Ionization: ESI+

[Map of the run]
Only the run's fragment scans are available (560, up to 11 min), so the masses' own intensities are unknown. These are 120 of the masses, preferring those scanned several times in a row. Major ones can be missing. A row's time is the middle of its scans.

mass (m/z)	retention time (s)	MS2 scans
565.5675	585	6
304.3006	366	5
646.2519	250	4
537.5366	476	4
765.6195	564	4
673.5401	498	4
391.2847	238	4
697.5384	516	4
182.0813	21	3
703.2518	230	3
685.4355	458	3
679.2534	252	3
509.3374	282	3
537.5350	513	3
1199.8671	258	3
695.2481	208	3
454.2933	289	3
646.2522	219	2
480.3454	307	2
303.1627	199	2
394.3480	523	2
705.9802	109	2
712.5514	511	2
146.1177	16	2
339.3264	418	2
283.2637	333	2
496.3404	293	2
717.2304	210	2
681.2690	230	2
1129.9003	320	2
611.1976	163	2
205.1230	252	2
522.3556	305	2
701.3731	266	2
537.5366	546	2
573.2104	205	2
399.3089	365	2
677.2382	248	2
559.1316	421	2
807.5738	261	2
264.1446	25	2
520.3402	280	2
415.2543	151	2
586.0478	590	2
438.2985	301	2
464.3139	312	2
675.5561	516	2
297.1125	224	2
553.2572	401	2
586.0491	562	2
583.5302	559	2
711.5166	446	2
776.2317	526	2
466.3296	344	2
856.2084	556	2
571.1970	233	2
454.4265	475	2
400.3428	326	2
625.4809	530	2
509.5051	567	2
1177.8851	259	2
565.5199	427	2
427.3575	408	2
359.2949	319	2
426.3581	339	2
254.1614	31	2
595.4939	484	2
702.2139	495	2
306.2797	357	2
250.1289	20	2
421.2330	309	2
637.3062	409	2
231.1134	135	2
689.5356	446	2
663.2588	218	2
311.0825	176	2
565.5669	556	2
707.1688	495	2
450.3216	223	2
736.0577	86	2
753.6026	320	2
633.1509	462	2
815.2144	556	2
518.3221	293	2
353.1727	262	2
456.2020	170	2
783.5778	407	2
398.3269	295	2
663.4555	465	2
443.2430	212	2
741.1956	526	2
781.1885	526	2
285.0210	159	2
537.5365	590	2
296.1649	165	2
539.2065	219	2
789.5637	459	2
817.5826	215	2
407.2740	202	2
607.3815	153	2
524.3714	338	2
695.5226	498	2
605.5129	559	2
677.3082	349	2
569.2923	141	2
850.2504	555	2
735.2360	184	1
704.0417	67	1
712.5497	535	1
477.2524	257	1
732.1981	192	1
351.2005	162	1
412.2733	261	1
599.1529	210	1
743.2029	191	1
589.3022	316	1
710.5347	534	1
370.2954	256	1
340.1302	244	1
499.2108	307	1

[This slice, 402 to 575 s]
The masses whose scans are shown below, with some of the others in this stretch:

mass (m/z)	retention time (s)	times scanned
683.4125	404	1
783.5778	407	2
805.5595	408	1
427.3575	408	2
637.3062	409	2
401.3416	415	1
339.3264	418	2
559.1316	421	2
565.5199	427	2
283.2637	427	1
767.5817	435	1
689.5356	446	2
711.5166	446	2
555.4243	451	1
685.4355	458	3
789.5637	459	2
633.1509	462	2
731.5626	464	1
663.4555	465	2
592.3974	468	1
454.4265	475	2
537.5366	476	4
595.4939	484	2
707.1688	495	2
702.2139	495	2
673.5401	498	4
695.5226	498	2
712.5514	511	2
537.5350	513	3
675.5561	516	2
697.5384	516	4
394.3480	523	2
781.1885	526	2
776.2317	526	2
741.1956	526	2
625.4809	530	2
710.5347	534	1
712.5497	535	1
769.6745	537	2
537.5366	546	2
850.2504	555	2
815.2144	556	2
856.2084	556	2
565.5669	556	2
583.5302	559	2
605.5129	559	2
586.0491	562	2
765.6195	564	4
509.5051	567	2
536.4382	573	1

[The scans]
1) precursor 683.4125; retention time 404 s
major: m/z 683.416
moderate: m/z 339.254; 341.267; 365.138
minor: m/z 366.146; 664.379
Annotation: Formula candidates: C38H60NaO9+, score 0.26. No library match.

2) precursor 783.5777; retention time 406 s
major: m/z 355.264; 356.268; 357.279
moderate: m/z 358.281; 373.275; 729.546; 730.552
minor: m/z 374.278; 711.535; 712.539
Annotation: [M+H]+ of C48H78O8; a weak lead is CC(CCC(=O)O)C1CCC2C3C(O)CC4CC(OC(=O)CCC(C)C5CCC6C7C(O)CC8CC(O)CCC8(C)C7CC(O)C56C)CCC4(C)C3CCC12C or something close to it.
Peak assignments: 729.546 C48H73O5+ (3 H2O lost); 711.535 C48H71O4+; 373.275 C24H37O3+; 357.279 C24H37O2+; 355.264 C24H35O2+
Chance of each structure for C48H78O8 [M+H]+: CC(CCC(=O)O)C1CCC2C3C(O)CC4CC(OC(=O)CCC(C)C5CCC6C7C(O)CC8CC(O)CCC8(C)C7CC(O)C56C)CCC4(C)C3CCC12C: 0.37; CC(CCC(=O)OC1CCC2(C)C(C1)CC(O)C1C2CC(O)C2(C)C(C(C)CCC(=O)O)CCC12)C1CCC2C3CCC4CC(O)CCC4(C)C3CC(O)C12C: 0.12; CC(CCC(=O)OC1CCC2(C)C(C1)CC(O)C1C2CC(O)C2(C)C(C(C)CCC(=O)O)CCC12)C1CCC2C3C(O)CC4CC(O)CCC4(C)C3CCC12C: 0.07; something else: 0.44

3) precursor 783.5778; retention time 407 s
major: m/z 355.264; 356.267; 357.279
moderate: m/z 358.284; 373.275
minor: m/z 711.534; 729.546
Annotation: [M+H]+ of C48H78O8; a weak lead is CC(CCC(=O)O)C1CCC2C3C(O)CC4CC(OC(=O)CCC(C)C5CCC6C7C(O)CC8CC(O)CCC8(C)C7CC(O)C56C)CCC4(C)C3CCC12C or something close to it.
Peak assignments: 729.546 C48H73O5+ (3 H2O lost); 711.534 C48H71O4+; 373.275 C24H37O3+; 357.279 C24H37O2+; 355.264 C24H35O2+
Chance of each structure for C48H78O8 [M+H]+: CC(CCC(=O)O)C1CCC2C3C(O)CC4CC(OC(=O)CCC(C)C5CCC6C7C(O)CC8CC(O)CCC8(C)C7CC(O)C56C)CCC4(C)C3CCC12C: 0.37; CC(CCC(=O)OC1CCC2(C)C(C1)CC(O)C1C2CC(O)C2(C)C(C(C)CCC(=O)O)CCC12)C1CCC2C3CCC4CC(O)CCC4(C)C3CC(O)C12C: 0.12; CC(CCC(=O)OC1CCC2(C)C(C1)CC(O)C1C2CC(O)C2(C)C(C(C)CCC(=O)O)CCC12)C1CCC2C3C(O)CC4CC(O)CCC4(C)C3CCC12C: 0.07; something else: 0.44

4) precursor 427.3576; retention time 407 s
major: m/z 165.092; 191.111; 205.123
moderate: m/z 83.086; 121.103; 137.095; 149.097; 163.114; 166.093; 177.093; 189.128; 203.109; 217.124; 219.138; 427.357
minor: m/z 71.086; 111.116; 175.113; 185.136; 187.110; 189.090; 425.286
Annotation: Composition C29H47O2+; not identified further. This scan alone may not settle the call.

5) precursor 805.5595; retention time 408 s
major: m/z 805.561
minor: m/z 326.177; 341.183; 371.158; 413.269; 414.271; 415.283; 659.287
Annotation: Elutes with scan 2, and together they fit one molecule, C48H78O8, as [M+H]+ there and [M+Na]+ here. That would make the ion C48H78NaO8+.

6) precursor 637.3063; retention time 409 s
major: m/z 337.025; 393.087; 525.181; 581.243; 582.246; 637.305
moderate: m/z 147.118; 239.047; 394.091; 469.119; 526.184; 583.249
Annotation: Tentative composition C33H51O8P2+.
Peak assignments: 637.305 C33H51O8P2+ (precursor); 581.243 C29H43O8P2+ (C4H8 lost); 525.181 C25H35O8P2+ (C8H16 lost); 469.119 C21H27O8P2+ (C12H24 lost); 393.087 C15H23O8P2+; 337.025 C11H15O8P2+; 239.047 C11H12O4P+; 147.118 C11H15+
Chance of each structure for C33H50O8P2 [M+H]+: CC(C)(C)c1ccc(OP2(=O)OCC3(CO2)COP(=O)(Oc2ccc(C(C)(C)C)cc2C(C)(C)C)OC3)c(C(C)(C)C)c1: 0.47; something else: 0.53

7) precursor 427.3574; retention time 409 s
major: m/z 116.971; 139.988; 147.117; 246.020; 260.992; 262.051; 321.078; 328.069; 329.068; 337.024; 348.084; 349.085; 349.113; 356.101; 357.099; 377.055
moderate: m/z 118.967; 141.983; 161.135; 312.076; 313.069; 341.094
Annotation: Composition C29H47O2+; not identified further. This scan alone may not settle the call. Much of the strong signal is not assigned to this ion.

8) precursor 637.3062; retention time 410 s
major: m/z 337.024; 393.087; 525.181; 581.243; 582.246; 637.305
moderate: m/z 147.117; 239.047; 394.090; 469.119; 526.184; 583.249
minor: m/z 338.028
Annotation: Tentative composition C33H51O8P2+.
Peak assignments: 637.305 C33H51O8P2+ (precursor); 581.243 C29H43O8P2+ (C4H8 lost); 525.181 C25H35O8P2+ (C8H16 lost); 469.119 C21H27O8P2+ (C12H24 lost); 393.087 C15H23O8P2+; 337.024 C11H15O8P2+; 239.047 C11H12O4P+; 147.117 C11H15+
Chance of each structure for C33H50O8P2 [M+H]+: CC(C)(C)c1ccc(OP2(=O)OCC3(CO2)COP(=O)(Oc2ccc(C(C)(C)C)cc2C(C)(C)C)OC3)c(C(C)(C)C)c1: 0.47; something else: 0.53

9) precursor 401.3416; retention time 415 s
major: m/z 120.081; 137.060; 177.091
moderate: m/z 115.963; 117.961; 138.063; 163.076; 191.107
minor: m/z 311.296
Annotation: Formula candidates: C27H45O2+, score 0.85. Under C27H45O2+: fragments: 311.296 C20H39O2+, 191.107 C12H15O2+, 177.091 C11H13O2+, 163.076 C10H11O2+, 137.060 C8H9O2+. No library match.

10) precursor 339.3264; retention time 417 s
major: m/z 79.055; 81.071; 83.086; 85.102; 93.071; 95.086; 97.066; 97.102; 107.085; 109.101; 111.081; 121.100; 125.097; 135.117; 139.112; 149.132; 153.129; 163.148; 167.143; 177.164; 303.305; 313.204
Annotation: Ion C22H43O2+, likely [M+H]+ of C22H42O2; structure open.
Peak assignments: 303.305 C22H39+ (2 H2O lost); 177.164 C13H21+; 167.143 C11H19O+ (C11H24O lost); 163.148 C12H19+; 149.132 C11H17+; 139.112 C9H15O+; 135.117 C10H15+; 125.097 C8H13O+; 111.081 C7H11O+; 109.101 C8H13+; 107.085 C8H11+; 97.102 C7H13+; 97.066 C6H9O+; 95.086 C7H11+; 93.071 C7H9+; 85.102 C6H13+; 83.086 C6H11+; 81.071 C6H9+; 79.055 C6H7+

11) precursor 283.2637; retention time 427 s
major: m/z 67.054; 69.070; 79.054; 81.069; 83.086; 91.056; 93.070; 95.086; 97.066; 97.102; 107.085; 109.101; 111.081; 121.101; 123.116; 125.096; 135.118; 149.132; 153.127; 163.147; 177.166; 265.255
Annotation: Ion C18H35O2+, likely [M+H]+ of C18H34O2; structure open.
Peak assignments: 153.127 C10H17O+ (C8H18O lost); 149.132 C11H17+; 135.118 C10H15+; 125.096 C8H13O+ (C10H22O lost); 121.101 C9H13+; 111.081 C7H11O+ (C11H24O lost); 109.101 C8H13+ (C10H22O2 lost); 107.085 C8H11+; 97.102 C7H13+ (C11H22O2 lost); 97.066 C6H9O+ (C12H26O lost); 95.086 C7H11+ (C11H24O2 lost); 93.070 C7H9+; 83.086 C6H11+; 81.069 C6H9+; 79.054 C6H7+; 69.070 C5H9+; 67.054 C5H7+

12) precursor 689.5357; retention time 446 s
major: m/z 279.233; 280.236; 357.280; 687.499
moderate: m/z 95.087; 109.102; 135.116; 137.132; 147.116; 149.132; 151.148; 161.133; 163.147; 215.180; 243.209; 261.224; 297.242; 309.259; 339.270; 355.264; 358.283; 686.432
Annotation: By mass alone: 161.133 C12H17+, 151.148 C11H19+. No formula scored well. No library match.

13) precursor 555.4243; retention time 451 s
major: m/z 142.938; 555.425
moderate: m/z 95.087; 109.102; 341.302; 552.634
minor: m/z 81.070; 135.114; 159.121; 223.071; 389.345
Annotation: By mass alone: 109.102 C8H13+, 81.070 C6H9+. No formula scored well. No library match.

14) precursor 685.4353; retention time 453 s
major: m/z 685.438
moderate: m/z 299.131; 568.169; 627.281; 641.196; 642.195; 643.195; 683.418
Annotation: Composition C42H63NaO4P+; not identified further. This ion alone may not settle the call.

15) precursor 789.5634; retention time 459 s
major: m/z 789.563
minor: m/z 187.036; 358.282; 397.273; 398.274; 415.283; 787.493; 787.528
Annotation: Ion C48H78NaO7+, likely [M+Na]+ of C48H78O7; structure open. Likely class: Steroids and steroid derivatives. This scan alone may not settle the call.
Peak assignments: 789.563 C48H78NaO7+ (precursor); 415.283 C24H40NaO4+; 187.036 C9H8NaO3+
Chance of each structure for C48H78O7 [M+Na]+: CC(CCC(=O)O)C1CCC2C3C(O)CC4CC(OC(=O)CCC(C)C5CCC6C7CCC8CC(O)CCC8(C)C7CC(O)C56C)CCC4(C)C3CCC12C: 0.15; CC(CCC(=O)OC1CCC2(C)C(CCC3C2CC(O)C2(C)C(C(C)CCC(=O)O)CCC32)C1)C1CCC2C3CCC4CC(O)CCC4(C)C3CC(O)C12C: 0.06; CC(CCC(=O)OC1CCC2(C)C(C1)CC(O)C1C2CCC2(C)C(C(C)CCC(=O)O)CCC12)C1CCC2C3C(O)CC4CC(O)CCC4(C)C3CCC12C: 0.05; CC(CCC(=O)OC1CC2CC(O)CCC2(C)C2CCC3(C)C(C(C)CCC(=O)O)CCC3C12)C1CCC2C3C(O)CC4CC(O)CCC4(C)C3CCC12C: 0.05; CC(CCC(=O)OC1CC2C(CCC3CC(O)CCC32C)C2CCC(C(C)CCC(=O)O)C12C)C1CCC2C3CCC4CC(O)CCC4(C)C3CC(O)C12C: 0.03; something else: 0.66

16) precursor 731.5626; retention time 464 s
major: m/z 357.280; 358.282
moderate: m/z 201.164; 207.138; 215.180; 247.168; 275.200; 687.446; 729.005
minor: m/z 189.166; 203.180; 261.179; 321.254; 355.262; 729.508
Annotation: Tentative composition C48H75O5+. This scan alone may not settle the call.
Peak assignments: 357.280 C24H37O2+; 355.262 C24H35O2+; 275.200 C18H27O2+; 215.180 C16H23+; 207.138 C13H19O2+; 203.180 C15H23+; 201.164 C15H21+
Chance of each structure for C48H74O5 [M+H]+: CCC=CCC=CCC=CCC=CCC=CCC=CCCCCC(=O)OC1CCC2(C)C(CCC3C2CC(O)C2(C)C(C(C)CCC(=O)O)CCC32)C1: 0.28; CC1(C)C2CCC1(C)C1OC(C3C(OC4OC5C(C4C4CC6C7CCC(C)(C6O4)C7(C)C)C4CCC5(C)C4(C)C)OC4C3C3CCC4(C)C3(C)C)CC21: 0.05; something else: 0.67

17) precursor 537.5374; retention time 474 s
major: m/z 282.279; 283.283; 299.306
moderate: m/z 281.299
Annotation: Tentative composition C34H69N2O2+. This scan alone may not settle the call.
Peak assignments: 299.306 C18H39N2O+; 282.279 C18H36NO+
Chance of each structure for C34H68N2O2 [M+H]+: N-[2-(hexadecanoylamino)ethyl]hexadecanamide, CCCCCCCCCCCCCCCC(=O)NCCNC(=O)CCCCCCCCCCCCCCC: 0.38; something else: 0.62

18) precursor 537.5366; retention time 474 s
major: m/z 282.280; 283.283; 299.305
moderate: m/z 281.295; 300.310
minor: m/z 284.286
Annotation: [M+H]+ of C34H68N2O2; a weak lead is N-[2-(hexadecanoylamino)ethyl]hexadecanamide, CCCCCCCCCCCCCCCC(=O)NCCNC(=O)CCCCCCCCCCCCCCC or something close to it. Likely class: Fatty Acyls. This scan alone may not settle the call.
Peak assignments: 282.280 C18H36NO+; 281.295 C18H37N2+

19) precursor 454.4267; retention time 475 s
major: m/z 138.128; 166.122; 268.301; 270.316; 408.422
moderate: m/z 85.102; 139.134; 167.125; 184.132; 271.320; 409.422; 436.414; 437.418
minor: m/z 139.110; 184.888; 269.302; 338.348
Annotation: [M+H]+ of C28H55NO3; a weak lead is 10-(octadecylamino)-10-oxodecanoic acid, CCCCCCCCCCCCCCCCCCNC(=O)CCCCCCCCC(=O)O or something close to it. Likely class: Fatty Acyls.
Peak assignments: 408.422 C27H54NO+ (CH2O2 lost); 270.316 C18H40N+ (C10H16O3 lost); 268.301 C18H38N+ (C10H18O3 lost); 166.122 C10H16NO+; 138.128 C9H16N+; 85.102 C6H13+

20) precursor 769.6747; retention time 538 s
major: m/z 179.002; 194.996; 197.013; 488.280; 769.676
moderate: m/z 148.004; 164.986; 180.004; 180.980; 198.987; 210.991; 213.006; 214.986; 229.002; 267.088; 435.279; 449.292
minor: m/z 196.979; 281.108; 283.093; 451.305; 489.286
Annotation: No formula scored well. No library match.

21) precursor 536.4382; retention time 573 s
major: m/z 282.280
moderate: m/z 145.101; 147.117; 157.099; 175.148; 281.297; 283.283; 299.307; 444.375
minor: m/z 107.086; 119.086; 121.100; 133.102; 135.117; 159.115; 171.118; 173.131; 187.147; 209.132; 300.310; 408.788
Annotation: By mass alone: 147.117 C11H15+, 145.101 C11H13+. No formula scored well. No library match.

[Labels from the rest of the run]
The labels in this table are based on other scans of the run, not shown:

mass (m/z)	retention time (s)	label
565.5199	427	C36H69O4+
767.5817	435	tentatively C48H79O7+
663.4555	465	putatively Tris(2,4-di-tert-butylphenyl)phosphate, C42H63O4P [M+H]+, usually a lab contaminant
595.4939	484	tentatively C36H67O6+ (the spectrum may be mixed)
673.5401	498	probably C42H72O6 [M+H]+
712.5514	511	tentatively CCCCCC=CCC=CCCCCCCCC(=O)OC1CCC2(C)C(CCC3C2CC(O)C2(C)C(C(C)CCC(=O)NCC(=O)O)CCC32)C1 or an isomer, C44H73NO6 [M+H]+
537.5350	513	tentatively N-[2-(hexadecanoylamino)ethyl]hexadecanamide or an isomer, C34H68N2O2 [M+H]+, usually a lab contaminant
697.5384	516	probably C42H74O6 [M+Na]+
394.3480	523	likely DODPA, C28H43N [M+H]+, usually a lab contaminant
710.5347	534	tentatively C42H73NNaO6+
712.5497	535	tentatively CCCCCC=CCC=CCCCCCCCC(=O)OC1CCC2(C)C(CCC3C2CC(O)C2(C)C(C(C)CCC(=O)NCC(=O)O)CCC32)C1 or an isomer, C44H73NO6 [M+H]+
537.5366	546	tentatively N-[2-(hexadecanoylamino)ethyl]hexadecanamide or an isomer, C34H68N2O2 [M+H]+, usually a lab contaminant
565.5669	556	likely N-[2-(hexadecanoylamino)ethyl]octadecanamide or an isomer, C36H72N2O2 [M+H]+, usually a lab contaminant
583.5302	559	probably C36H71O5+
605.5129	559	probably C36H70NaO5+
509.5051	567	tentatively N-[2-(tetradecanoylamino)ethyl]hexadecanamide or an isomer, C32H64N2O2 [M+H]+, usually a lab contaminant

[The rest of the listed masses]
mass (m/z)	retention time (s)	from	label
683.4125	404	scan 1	no label
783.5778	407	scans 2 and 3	tentatively CC(CCC(=O)O)C1CCC2C3C(O)CC4CC(OC(=O)CCC(C)C5CCC6C7C(O)CC8CC(O)CCC8(C)C7CC(O)C56C)CCC4(C)C3CCC12C or an isomer, C48H78O8 [M+H]+
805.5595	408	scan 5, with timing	probably [M+Na]+ of the molecule that gives 783.5778 (C48H78O8)
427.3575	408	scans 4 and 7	probably C29H47O2+
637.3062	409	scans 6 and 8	tentatively C33H51O8P2+
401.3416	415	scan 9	no label
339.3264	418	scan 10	probably C22H42O2 [M+H]+
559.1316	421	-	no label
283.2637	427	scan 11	probably C18H34O2 [M+H]+
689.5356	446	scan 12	no label
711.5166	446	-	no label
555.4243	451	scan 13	no label
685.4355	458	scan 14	probably C42H63NaO4P+
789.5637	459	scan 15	probably C48H78O7 [M+Na]+
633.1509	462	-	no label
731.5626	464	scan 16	tentatively C48H75O5+
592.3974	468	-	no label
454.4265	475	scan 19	tentatively 10-(octadecylamino)-10-oxodecanoic acid or an isomer, C28H55NO3 [M+H]+, usually a lab contaminant
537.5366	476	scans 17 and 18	tentatively N-[2-(hexadecanoylamino)ethyl]hexadecanamide or an isomer, C34H68N2O2 [M+H]+, usually a lab contaminant
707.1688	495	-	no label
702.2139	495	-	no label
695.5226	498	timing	probably [M+Na]+ of the molecule that gives 673.5401 (C42H72O6)
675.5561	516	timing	probably [M+H]+ of the molecule that gives 697.5384 (C42H74O6)
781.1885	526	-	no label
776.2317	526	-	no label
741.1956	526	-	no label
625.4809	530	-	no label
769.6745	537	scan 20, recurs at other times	no label (perhaps background, or a peak's tail)
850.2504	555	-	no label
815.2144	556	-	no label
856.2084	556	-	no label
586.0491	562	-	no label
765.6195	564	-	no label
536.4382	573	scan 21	no label

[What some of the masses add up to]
- At 407 s, 2 masses probably come from one molecule, tentatively CC(CCC(=O)O)C1CCC2C3C(O)CC4CC(OC(=O)CCC(C)C5CCC6C7C(O)CC8CC(O)CCC8(C)C7CC(O)C56C)CCC4(C)C3CCC12C or an isomer (C48H78O8): 783.5778 [M+H]+ and 805.5595 [M+Na]+.
- At 498 s, 2 masses probably come from one molecule, C42H72O6: 673.5401 [M+H]+ and 695.5226 [M+Na]+.
- At 516 s, 2 masses probably come from one molecule, C42H74O6: 697.5384 [M+Na]+ and 675.5561 [M+H]+.